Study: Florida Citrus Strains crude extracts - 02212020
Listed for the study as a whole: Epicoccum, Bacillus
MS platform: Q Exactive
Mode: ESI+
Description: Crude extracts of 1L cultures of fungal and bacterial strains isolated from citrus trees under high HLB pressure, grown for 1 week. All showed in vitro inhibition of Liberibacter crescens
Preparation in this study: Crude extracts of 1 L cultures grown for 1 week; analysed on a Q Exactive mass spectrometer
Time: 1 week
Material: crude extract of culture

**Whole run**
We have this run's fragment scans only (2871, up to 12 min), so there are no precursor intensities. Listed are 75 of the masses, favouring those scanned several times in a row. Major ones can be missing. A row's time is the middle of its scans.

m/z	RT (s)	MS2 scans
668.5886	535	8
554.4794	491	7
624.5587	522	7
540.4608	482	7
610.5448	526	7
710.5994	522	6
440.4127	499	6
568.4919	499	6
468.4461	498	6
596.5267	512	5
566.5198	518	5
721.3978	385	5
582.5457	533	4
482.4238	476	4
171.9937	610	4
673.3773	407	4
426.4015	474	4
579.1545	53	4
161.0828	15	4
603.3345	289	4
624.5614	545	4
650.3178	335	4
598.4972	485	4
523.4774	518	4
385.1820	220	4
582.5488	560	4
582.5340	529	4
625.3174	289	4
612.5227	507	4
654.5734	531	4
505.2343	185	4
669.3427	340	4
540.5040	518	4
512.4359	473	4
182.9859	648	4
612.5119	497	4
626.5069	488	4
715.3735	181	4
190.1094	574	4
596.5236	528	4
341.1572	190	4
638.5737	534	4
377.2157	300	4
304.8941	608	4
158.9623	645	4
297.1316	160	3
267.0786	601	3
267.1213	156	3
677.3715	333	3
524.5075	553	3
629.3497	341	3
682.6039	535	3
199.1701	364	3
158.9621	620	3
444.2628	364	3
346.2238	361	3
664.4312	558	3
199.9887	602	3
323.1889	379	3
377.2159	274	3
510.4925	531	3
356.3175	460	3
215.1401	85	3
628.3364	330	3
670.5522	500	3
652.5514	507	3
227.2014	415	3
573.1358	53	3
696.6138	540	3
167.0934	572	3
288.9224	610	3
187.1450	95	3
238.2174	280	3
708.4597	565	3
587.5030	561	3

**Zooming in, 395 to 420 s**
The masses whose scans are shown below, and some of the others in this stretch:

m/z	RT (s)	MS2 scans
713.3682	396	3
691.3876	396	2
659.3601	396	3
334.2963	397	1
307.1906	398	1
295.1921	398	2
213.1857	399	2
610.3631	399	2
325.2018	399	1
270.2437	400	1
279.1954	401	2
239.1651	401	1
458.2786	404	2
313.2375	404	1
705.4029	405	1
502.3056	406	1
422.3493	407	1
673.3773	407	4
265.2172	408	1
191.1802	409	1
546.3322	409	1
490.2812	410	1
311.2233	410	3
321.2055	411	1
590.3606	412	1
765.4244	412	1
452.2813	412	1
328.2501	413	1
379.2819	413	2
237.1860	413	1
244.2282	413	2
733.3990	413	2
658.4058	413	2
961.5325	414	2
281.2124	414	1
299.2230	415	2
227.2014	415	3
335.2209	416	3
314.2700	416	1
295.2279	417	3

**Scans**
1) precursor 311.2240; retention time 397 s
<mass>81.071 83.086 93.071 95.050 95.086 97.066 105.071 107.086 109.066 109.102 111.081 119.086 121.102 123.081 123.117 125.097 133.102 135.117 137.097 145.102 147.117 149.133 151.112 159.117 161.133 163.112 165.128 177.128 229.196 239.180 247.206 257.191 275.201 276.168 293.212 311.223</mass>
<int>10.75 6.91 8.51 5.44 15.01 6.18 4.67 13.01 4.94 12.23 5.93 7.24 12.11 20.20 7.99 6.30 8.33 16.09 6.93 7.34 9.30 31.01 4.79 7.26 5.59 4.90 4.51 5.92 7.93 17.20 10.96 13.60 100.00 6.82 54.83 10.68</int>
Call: Ion formula C18H31O4+; adduct and structure open. Estimated probability 1.00.
Peak assignments: m/z 311.223 C18H31O4+ precursor; m/z 293.212 C18H29O3+; m/z 275.201 C18H27O2+; m/z 257.191 C18H25O+; m/z 247.206 C17H27O+; m/z 239.180 C18H23+; m/z 229.196 C17H25+; m/z 177.128 C12H17O+; m/z 165.128 C11H17O+; m/z 163.112 C11H15O+; m/z 161.133 C12H17+; m/z 159.117 C12H15+; m/z 151.112 C10H15O+; m/z 149.133 C11H17+; m/z 147.117 C11H15+; m/z 145.102 C11H13+; m/z 137.097 C9H13O+; m/z 135.117 C10H15+; m/z 133.102 C10H13+; m/z 125.097 C8H13O+; m/z 123.117 C9H15+; m/z 123.081 C8H11O+; m/z 121.102 C9H13+; m/z 119.086 C9H11+; m/z 111.081 C7H11O+; m/z 109.102 C8H13+; m/z 109.066 C7H9O+; m/z 107.086 C8H11+; m/z 105.071 C8H9+; m/z 97.066 C6H9O+; m/z 95.086 C7H11+; m/z 95.050 C6H7O+; m/z 93.071 C7H9+; m/z 83.086 C6H11+; m/z 81.071 C6H9+

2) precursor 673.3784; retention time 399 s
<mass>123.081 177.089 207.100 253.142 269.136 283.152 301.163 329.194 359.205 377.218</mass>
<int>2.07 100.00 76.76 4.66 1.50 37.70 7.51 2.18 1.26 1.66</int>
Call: No confident match or formula.

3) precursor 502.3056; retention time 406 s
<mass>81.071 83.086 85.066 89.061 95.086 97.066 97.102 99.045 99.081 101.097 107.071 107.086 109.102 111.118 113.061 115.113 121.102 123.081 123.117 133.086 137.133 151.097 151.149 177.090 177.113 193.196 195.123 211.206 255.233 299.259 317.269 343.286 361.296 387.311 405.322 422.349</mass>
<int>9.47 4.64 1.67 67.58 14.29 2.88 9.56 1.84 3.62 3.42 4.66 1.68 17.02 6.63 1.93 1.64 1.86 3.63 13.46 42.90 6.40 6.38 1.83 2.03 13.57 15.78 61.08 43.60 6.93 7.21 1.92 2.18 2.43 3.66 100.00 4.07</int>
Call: Small ions: 137.133 C10H17+, 133.086 C6H13O3+, 123.117 C9H15+, 111.118 C8H15+, 109.102 C8H13+, 97.102 C7H13+, 95.086 C7H11+, 89.061 C4H9O2+, 81.071 C6H9+.

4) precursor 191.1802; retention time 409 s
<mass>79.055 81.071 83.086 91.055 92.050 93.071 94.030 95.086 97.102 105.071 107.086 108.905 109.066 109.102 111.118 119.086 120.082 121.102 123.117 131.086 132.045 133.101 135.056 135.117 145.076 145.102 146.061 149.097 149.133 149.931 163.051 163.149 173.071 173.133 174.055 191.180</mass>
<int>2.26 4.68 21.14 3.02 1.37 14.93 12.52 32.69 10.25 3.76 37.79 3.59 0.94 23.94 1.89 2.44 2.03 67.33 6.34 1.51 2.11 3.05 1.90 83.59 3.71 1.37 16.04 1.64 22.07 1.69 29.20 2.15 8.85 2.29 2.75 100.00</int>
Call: Ion formula C14H23+; adduct and structure open. Estimated probability 1.00.
Peak assignments: m/z 191.180 C14H23+ precursor; m/z 149.133 C11H17+; m/z 135.117 C10H15+; m/z 123.117 C9H15+; m/z 121.102 C9H13+; m/z 109.102 C8H13+; m/z 107.086 C8H11+; m/z 105.071 C8H9+; m/z 97.102 C7H13+; m/z 95.086 C7H11+; m/z 93.071 C7H9+; m/z 83.086 C6H11+; m/z 81.071 C6H9+

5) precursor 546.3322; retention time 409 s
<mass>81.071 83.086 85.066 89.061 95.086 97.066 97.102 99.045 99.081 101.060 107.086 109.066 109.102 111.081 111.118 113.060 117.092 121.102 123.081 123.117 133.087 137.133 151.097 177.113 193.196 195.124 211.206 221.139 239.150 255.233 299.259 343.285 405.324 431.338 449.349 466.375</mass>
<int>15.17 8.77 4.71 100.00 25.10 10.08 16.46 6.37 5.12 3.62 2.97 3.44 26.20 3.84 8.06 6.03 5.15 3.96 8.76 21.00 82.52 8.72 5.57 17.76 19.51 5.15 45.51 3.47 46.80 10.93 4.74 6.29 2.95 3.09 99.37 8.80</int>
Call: Small ions: 137.133 C10H17+, 133.087 C6H13O3+, 123.117 C9H15+, 123.081 C8H11O+, 117.092 C6H13O2+, 113.060 C6H9O2+, 111.118 C8H15+, 109.102 C8H13+, 99.081 C6H11O+, 99.045 C5H7O2+, 97.102 C7H13+, 97.066 C6H9O+, 95.086 C7H11+, 89.061 C4H9O2+, 83.086 C6H11+, 81.071 C6H9+.

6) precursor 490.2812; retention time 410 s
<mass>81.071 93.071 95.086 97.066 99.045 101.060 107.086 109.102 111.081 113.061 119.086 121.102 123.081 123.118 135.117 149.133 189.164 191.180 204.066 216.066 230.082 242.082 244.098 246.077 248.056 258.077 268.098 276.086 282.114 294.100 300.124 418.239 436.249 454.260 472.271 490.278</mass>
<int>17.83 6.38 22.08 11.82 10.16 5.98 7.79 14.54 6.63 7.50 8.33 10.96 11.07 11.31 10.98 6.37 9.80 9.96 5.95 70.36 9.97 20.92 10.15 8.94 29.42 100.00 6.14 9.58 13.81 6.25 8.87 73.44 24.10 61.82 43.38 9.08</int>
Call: Ion formula C27H40NO7+; adduct and structure open. Estimated probability 0.99.
Peak assignments: m/z 490.278 C27H40NO7+ precursor; m/z 472.271 C27H38NO6+; m/z 454.260 C27H36NO5+; m/z 436.249 C27H34NO4+; m/z 418.239 C27H32NO3+; m/z 300.124 C17H18NO4+; m/z 294.100 C14H16NO6+; m/z 268.098 C16H14NO3+; m/z 258.077 C14H12NO4+; m/z 248.056 C12H10NO5+; m/z 246.077 C13H12NO4+; m/z 244.098 C14H14NO3+; m/z 242.082 C14H12NO3+; m/z 230.082 C13H12NO3+; m/z 216.066 C12H10NO3+; m/z 204.066 C11H10NO3+; m/z 191.180 C14H23+; m/z 189.164 C14H21+; m/z 149.133 C11H17+; m/z 135.117 C10H15+; m/z 123.118 C9H15+; m/z 123.081 C8H11O+; m/z 121.102 C9H13+; m/z 119.086 C9H11+; m/z 113.061 C6H9O2+; m/z 111.081 C7H11O+; m/z 109.102 C8H13+; m/z 107.086 C8H11+; m/z 101.060 C5H9O2+; m/z 99.045 C5H7O2+; m/z 97.066 C6H9O+; m/z 95.086 C7H11+; m/z 93.071 C7H9+; m/z 81.071 C6H9+

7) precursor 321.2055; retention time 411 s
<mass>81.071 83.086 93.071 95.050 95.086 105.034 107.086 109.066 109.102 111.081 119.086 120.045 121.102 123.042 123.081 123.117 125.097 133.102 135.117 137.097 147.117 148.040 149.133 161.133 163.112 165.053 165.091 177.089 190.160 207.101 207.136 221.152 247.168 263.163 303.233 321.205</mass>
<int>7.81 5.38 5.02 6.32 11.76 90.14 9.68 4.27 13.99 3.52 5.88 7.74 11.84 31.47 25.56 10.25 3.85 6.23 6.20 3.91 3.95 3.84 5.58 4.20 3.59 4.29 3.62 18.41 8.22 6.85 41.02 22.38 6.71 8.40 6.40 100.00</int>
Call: Ion formula C17H30NaO4+; adduct and structure open. Another ion of the same compound would help confirm this. Estimated probability 0.94.
Peak assignments: m/z 321.205 C17H30NaO4+ precursor; m/z 263.163 C14H24NaO3+; m/z 247.168 C14H24NaO2+; m/z 221.152 C12H22NaO2+; m/z 207.136 C11H20NaO2+; m/z 207.101 C10H16NaO3+; m/z 177.089 C9H14NaO2+; m/z 165.091 C10H13O2+; m/z 165.053 C7H10NaO3+; m/z 161.133 C12H17+; m/z 149.133 C11H17+; m/z 147.117 C11H15+; m/z 137.097 C9H13O+; m/z 135.117 C10H15+; m/z 133.102 C10H13+; m/z 125.097 C8H13O+; m/z 123.117 C9H15+; m/z 123.081 C8H11O+; m/z 123.042 C5H8NaO2+; m/z 121.102 C9H13+; m/z 119.086 C9H11+; m/z 109.102 C8H13+; m/z 109.066 C7H9O+; m/z 107.086 C8H11+; m/z 105.034 C7H5O+; m/z 95.086 C7H11+; m/z 95.050 C6H7O+; m/z 93.071 C7H9+; m/z 83.086 C6H11+; m/z 81.071 C6H9+

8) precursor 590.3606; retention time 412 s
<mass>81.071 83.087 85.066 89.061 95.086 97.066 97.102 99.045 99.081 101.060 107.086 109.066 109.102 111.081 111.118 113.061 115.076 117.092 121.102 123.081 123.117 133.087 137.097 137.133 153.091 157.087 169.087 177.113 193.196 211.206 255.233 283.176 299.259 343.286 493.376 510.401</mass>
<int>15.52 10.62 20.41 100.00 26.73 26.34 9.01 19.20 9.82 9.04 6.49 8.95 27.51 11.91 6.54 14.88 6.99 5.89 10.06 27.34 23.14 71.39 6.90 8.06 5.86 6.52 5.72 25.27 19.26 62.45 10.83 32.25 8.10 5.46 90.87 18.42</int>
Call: Small ions: 157.087 C8H13O3+, 137.133 C10H17+, 137.097 C9H13O+, 133.087 C6H13O3+, 123.117 C9H15+, 123.081 C8H11O+, 121.102 C9H13+, 117.092 C6H13O2+, 115.076 C6H11O2+, 113.061 C6H9O2+, 111.118 C8H15+, 111.081 C7H11O+, 109.102 C8H13+, 109.066 C7H9O+, 107.086 C8H11+, 101.060 C5H9O2+, 99.081 C6H11O+, 99.045 C5H7O2+, 97.102 C7H13+, 97.066 C6H9O+, 95.086 C7H11+, 89.061 C4H9O2+, 85.066 C5H9O+, 83.087 C6H11+, 81.071 C6H9+.

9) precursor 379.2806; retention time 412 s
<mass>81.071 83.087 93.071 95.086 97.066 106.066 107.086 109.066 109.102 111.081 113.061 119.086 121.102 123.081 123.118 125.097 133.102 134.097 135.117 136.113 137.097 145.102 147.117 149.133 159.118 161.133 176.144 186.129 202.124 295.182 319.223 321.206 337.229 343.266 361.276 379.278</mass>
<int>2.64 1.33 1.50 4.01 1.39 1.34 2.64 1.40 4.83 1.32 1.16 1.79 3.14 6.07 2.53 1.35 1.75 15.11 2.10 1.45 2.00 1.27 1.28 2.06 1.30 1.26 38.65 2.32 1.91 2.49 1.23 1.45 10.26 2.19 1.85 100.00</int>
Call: Formula candidates: C18H39N2O6+ 0.11. Small ions: 149.133 C11H17+, 137.097 C9H13O+, 135.117 C10H15+, 134.097 C9H12N+, 123.118 C9H15+, 123.081 C8H11O+, 121.102 C9H13+, 109.102 C8H13+, 107.086 C8H11+, 95.086 C7H11+, 81.071 C6H9+.

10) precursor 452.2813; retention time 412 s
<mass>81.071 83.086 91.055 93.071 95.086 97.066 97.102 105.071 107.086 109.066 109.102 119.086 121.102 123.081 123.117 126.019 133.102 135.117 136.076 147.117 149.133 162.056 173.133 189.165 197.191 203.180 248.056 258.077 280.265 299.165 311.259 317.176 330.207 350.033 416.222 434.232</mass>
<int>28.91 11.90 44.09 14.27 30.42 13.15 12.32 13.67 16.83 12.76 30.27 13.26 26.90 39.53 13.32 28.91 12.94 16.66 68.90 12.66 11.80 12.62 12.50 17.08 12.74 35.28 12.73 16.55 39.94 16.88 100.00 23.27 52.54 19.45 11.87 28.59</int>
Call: Ion formula probably C28H38NO4+. Estimated probability 0.54.
Peak assignments: m/z 330.207 C20H28NO3+; m/z 317.176 C19H25O4+; m/z 299.165 C19H23O3+; m/z 258.077 C14H12NO4+; m/z 203.180 C15H23+; m/z 197.191 C13H25O+; m/z 189.165 C14H21+; m/z 173.133 C13H17+; m/z 162.056 C9H8NO2+; m/z 149.133 C11H17+; m/z 147.117 C11H15+; m/z 136.076 C8H10NO+; m/z 135.117 C10H15+; m/z 133.102 C10H13+; m/z 126.019 C5H4NO3+; m/z 123.117 C9H15+; m/z 123.081 C8H11O+; m/z 121.102 C9H13+; m/z 119.086 C9H11+; m/z 109.102 C8H13+; m/z 109.066 C7H9O+; m/z 107.086 C8H11+; m/z 105.071 C8H9+; m/z 97.102 C7H13+; m/z 97.066 C6H9O+; m/z 95.086 C7H11+; m/z 93.071 C7H9+; m/z 91.055 C7H7+; m/z 83.086 C6H11+; m/z 81.071 C6H9+

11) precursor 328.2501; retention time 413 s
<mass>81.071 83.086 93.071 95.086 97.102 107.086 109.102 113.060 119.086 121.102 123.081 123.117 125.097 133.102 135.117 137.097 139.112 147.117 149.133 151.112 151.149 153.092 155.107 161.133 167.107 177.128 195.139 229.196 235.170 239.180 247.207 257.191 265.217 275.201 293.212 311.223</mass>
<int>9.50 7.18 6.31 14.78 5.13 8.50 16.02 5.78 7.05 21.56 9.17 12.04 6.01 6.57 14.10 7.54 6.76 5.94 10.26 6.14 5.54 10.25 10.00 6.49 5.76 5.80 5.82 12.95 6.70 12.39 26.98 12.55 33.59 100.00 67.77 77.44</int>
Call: C18H34NO4+; most likely C18H30O4 as [M+NH4]+. No structure assigned. Estimated probability 0.96.
Peak assignments: m/z 311.223 C18H31O4+; m/z 293.212 C18H29O3+; m/z 275.201 C18H27O2+; m/z 265.217 C17H29O2+; m/z 257.191 C18H25O+; m/z 247.207 C17H27O+; m/z 239.180 C18H23+; m/z 235.170 C15H23O2+; m/z 229.196 C17H25+; m/z 195.139 C12H19O2+; m/z 177.128 C12H17O+; m/z 167.107 C10H15O2+; m/z 161.133 C12H17+; m/z 155.107 C9H15O2+; m/z 153.092 C9H13O2+; m/z 151.149 C11H19+; m/z 151.112 C10H15O+; m/z 149.133 C11H17+; m/z 147.117 C11H15+; m/z 139.112 C9H15O+; m/z 137.097 C9H13O+; m/z 135.117 C10H15+; m/z 133.102 C10H13+; m/z 125.097 C8H13O+; m/z 123.117 C9H15+; m/z 123.081 C8H11O+; m/z 121.102 C9H13+; m/z 119.086 C9H11+; m/z 113.060 C6H9O2+; m/z 109.102 C8H13+; m/z 107.086 C8H11+; m/z 97.102 C7H13+; m/z 95.086 C7H11+; m/z 93.071 C7H9+; m/z 83.086 C6H11+; m/z 81.071 C6H9+

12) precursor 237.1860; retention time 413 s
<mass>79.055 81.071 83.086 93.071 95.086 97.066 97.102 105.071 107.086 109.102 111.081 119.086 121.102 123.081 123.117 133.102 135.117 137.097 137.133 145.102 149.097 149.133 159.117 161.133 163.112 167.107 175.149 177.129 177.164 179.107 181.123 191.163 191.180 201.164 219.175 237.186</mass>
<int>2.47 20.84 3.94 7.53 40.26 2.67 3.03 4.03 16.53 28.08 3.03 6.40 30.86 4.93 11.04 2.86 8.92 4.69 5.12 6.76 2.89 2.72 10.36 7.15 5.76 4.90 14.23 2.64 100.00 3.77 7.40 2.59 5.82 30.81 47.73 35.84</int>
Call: Ion formula C15H25O2+; adduct and structure open. Estimated probability 1.00.
Peak assignments: m/z 237.186 C15H25O2+ precursor; m/z 219.175 C15H23O+; m/z 201.164 C15H21+; m/z 191.180 C14H23+; m/z 181.123 C11H17O2+; m/z 177.164 C13H21+; m/z 175.149 C13H19+; m/z 167.107 C10H15O2+; m/z 163.112 C11H15O+; m/z 161.133 C12H17+; m/z 159.117 C12H15+; m/z 137.133 C10H17+; m/z 137.097 C9H13O+; m/z 135.117 C10H15+; m/z 123.117 C9H15+; m/z 123.081 C8H11O+; m/z 121.102 C9H13+; m/z 119.086 C9H11+; m/z 109.102 C8H13+; m/z 107.086 C8H11+; m/z 105.071 C8H9+; m/z 95.086 C7H11+; m/z 93.071 C7H9+; m/z 81.071 C6H9+

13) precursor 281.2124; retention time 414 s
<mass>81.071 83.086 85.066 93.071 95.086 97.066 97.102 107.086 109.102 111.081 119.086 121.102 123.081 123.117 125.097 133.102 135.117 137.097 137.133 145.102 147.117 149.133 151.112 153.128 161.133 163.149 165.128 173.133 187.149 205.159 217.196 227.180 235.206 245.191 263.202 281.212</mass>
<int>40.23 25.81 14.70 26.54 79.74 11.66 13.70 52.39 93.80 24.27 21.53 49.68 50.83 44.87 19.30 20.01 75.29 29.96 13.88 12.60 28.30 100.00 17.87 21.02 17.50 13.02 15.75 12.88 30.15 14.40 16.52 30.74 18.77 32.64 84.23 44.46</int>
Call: Ion formula C17H29O3+; adduct and structure open. Estimated probability 1.00.
Peak assignments: m/z 281.212 C17H29O3+ precursor; m/z 263.202 C17H27O2+; m/z 245.191 C17H25O+; m/z 235.206 C16H27O+; m/z 227.180 C17H23+; m/z 217.196 C16H25+; m/z 205.159 C14H21O+; m/z 187.149 C14H19+; m/z 165.128 C11H17O+; m/z 163.149 C12H19+; m/z 161.133 C12H17+; m/z 153.128 C10H17O+; m/z 151.112 C10H15O+; m/z 149.133 C11H17+; m/z 147.117 C11H15+; m/z 145.102 C11H13+; m/z 137.133 C10H17+; m/z 137.097 C9H13O+; m/z 135.117 C10H15+; m/z 133.102 C10H13+; m/z 125.097 C8H13O+; m/z 123.117 C9H15+; m/z 123.081 C8H11O+; m/z 121.102 C9H13+; m/z 119.086 C9H11+; m/z 111.081 C7H11O+; m/z 109.102 C8H13+; m/z 107.086 C8H11+; m/z 97.102 C7H13+; m/z 97.066 C6H9O+; m/z 95.086 C7H11+; m/z 93.071 C7H9+; m/z 85.066 C5H9O+; m/z 83.086 C6H11+; m/z 81.071 C6H9+

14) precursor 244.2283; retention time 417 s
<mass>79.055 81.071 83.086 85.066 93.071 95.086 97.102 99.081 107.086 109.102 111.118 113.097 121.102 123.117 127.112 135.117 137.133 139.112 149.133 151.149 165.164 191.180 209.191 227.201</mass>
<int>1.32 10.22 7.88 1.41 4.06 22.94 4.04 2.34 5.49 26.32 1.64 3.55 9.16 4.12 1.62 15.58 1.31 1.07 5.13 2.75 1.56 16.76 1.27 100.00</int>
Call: Ion formula C14H30NO2+; adduct and structure open. Estimated probability 1.00.
Peak assignments: m/z 227.201 C14H27O2+; m/z 191.180 C14H23+; m/z 149.133 C11H17+; m/z 123.117 C9H15+; m/z 121.102 C9H13+; m/z 109.102 C8H13+; m/z 107.086 C8H11+; m/z 97.102 C7H13+; m/z 95.086 C7H11+; m/z 93.071 C7H9+; m/z 83.086 C6H11+; m/z 81.071 C6H9+

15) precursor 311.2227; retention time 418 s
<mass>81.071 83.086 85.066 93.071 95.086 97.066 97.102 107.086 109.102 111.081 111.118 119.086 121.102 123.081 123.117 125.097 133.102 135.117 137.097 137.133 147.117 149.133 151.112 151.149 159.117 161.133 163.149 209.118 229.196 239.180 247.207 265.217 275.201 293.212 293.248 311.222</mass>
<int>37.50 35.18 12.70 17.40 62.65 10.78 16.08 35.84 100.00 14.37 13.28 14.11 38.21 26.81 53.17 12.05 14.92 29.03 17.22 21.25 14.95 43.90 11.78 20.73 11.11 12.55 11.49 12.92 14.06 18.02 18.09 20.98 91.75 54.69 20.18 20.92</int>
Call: Comes out with scan 11, and the two masses fit one molecule, C18H30O4, as [M+NH4]+ there and [M+H]+ here. The ion is then C18H31O4+.
Peak assignments: m/z 311.222 C18H31O4+ precursor; m/z 293.212 C18H29O3+; m/z 275.201 C18H27O2+; m/z 265.217 C17H29O2+; m/z 247.207 C17H27O+; m/z 239.180 C18H23+; m/z 229.196 C17H25+; m/z 209.118 C12H17O3+; m/z 163.149 C12H19+; m/z 161.133 C12H17+; m/z 159.117 C12H15+; m/z 151.149 C11H19+; m/z 151.112 C10H15O+; m/z 149.133 C11H17+; m/z 147.117 C11H15+; m/z 137.133 C10H17+; m/z 137.097 C9H13O+; m/z 135.117 C10H15+; m/z 133.102 C10H13+; m/z 125.097 C8H13O+; m/z 123.117 C9H15+; m/z 123.081 C8H11O+; m/z 121.102 C9H13+; m/z 119.086 C9H11+; m/z 111.118 C8H15+; m/z 111.081 C7H11O+; m/z 109.102 C8H13+; m/z 107.086 C8H11+; m/z 97.102 C7H13+; m/z 97.066 C6H9O+; m/z 95.086 C7H11+; m/z 93.071 C7H9+; m/z 85.066 C5H9O+; m/z 83.086 C6H11+; m/z 81.071 C6H9+

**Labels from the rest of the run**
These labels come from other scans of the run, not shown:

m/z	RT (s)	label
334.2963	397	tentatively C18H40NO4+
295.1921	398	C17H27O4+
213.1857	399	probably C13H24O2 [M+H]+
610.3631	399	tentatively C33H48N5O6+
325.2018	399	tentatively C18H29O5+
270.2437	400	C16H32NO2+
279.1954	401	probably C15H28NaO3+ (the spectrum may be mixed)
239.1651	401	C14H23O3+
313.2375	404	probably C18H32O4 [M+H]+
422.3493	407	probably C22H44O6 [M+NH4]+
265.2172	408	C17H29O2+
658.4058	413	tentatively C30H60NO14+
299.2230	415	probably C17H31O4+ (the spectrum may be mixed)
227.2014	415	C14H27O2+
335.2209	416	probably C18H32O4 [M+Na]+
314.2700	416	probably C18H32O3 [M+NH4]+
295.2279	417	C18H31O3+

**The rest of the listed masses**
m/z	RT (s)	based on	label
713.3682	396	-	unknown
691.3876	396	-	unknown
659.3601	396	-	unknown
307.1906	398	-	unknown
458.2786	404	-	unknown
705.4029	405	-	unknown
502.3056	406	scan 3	unknown
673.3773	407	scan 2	unknown
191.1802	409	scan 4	C14H23+
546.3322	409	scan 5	unknown
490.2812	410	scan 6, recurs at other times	C27H40NO7+ (perhaps background, or a peak's tail)
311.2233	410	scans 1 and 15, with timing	probably [M+H]+ of the molecule that gives 328.2501 (C18H30O4)
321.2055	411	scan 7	probably C17H30NaO4+
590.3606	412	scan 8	unknown
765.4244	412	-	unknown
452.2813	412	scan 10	tentatively C28H38NO4+
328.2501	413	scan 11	probably C18H30O4 [M+NH4]+
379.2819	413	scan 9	unknown
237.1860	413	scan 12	C15H25O2+
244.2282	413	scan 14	C14H30NO2+
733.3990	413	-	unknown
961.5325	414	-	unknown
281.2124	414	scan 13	C17H29O3+

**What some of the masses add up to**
- At 413 s, 2 masses probably come from one molecule, C18H30O4: 328.2501 [M+NH4]+ and 311.2233 [M+H]+.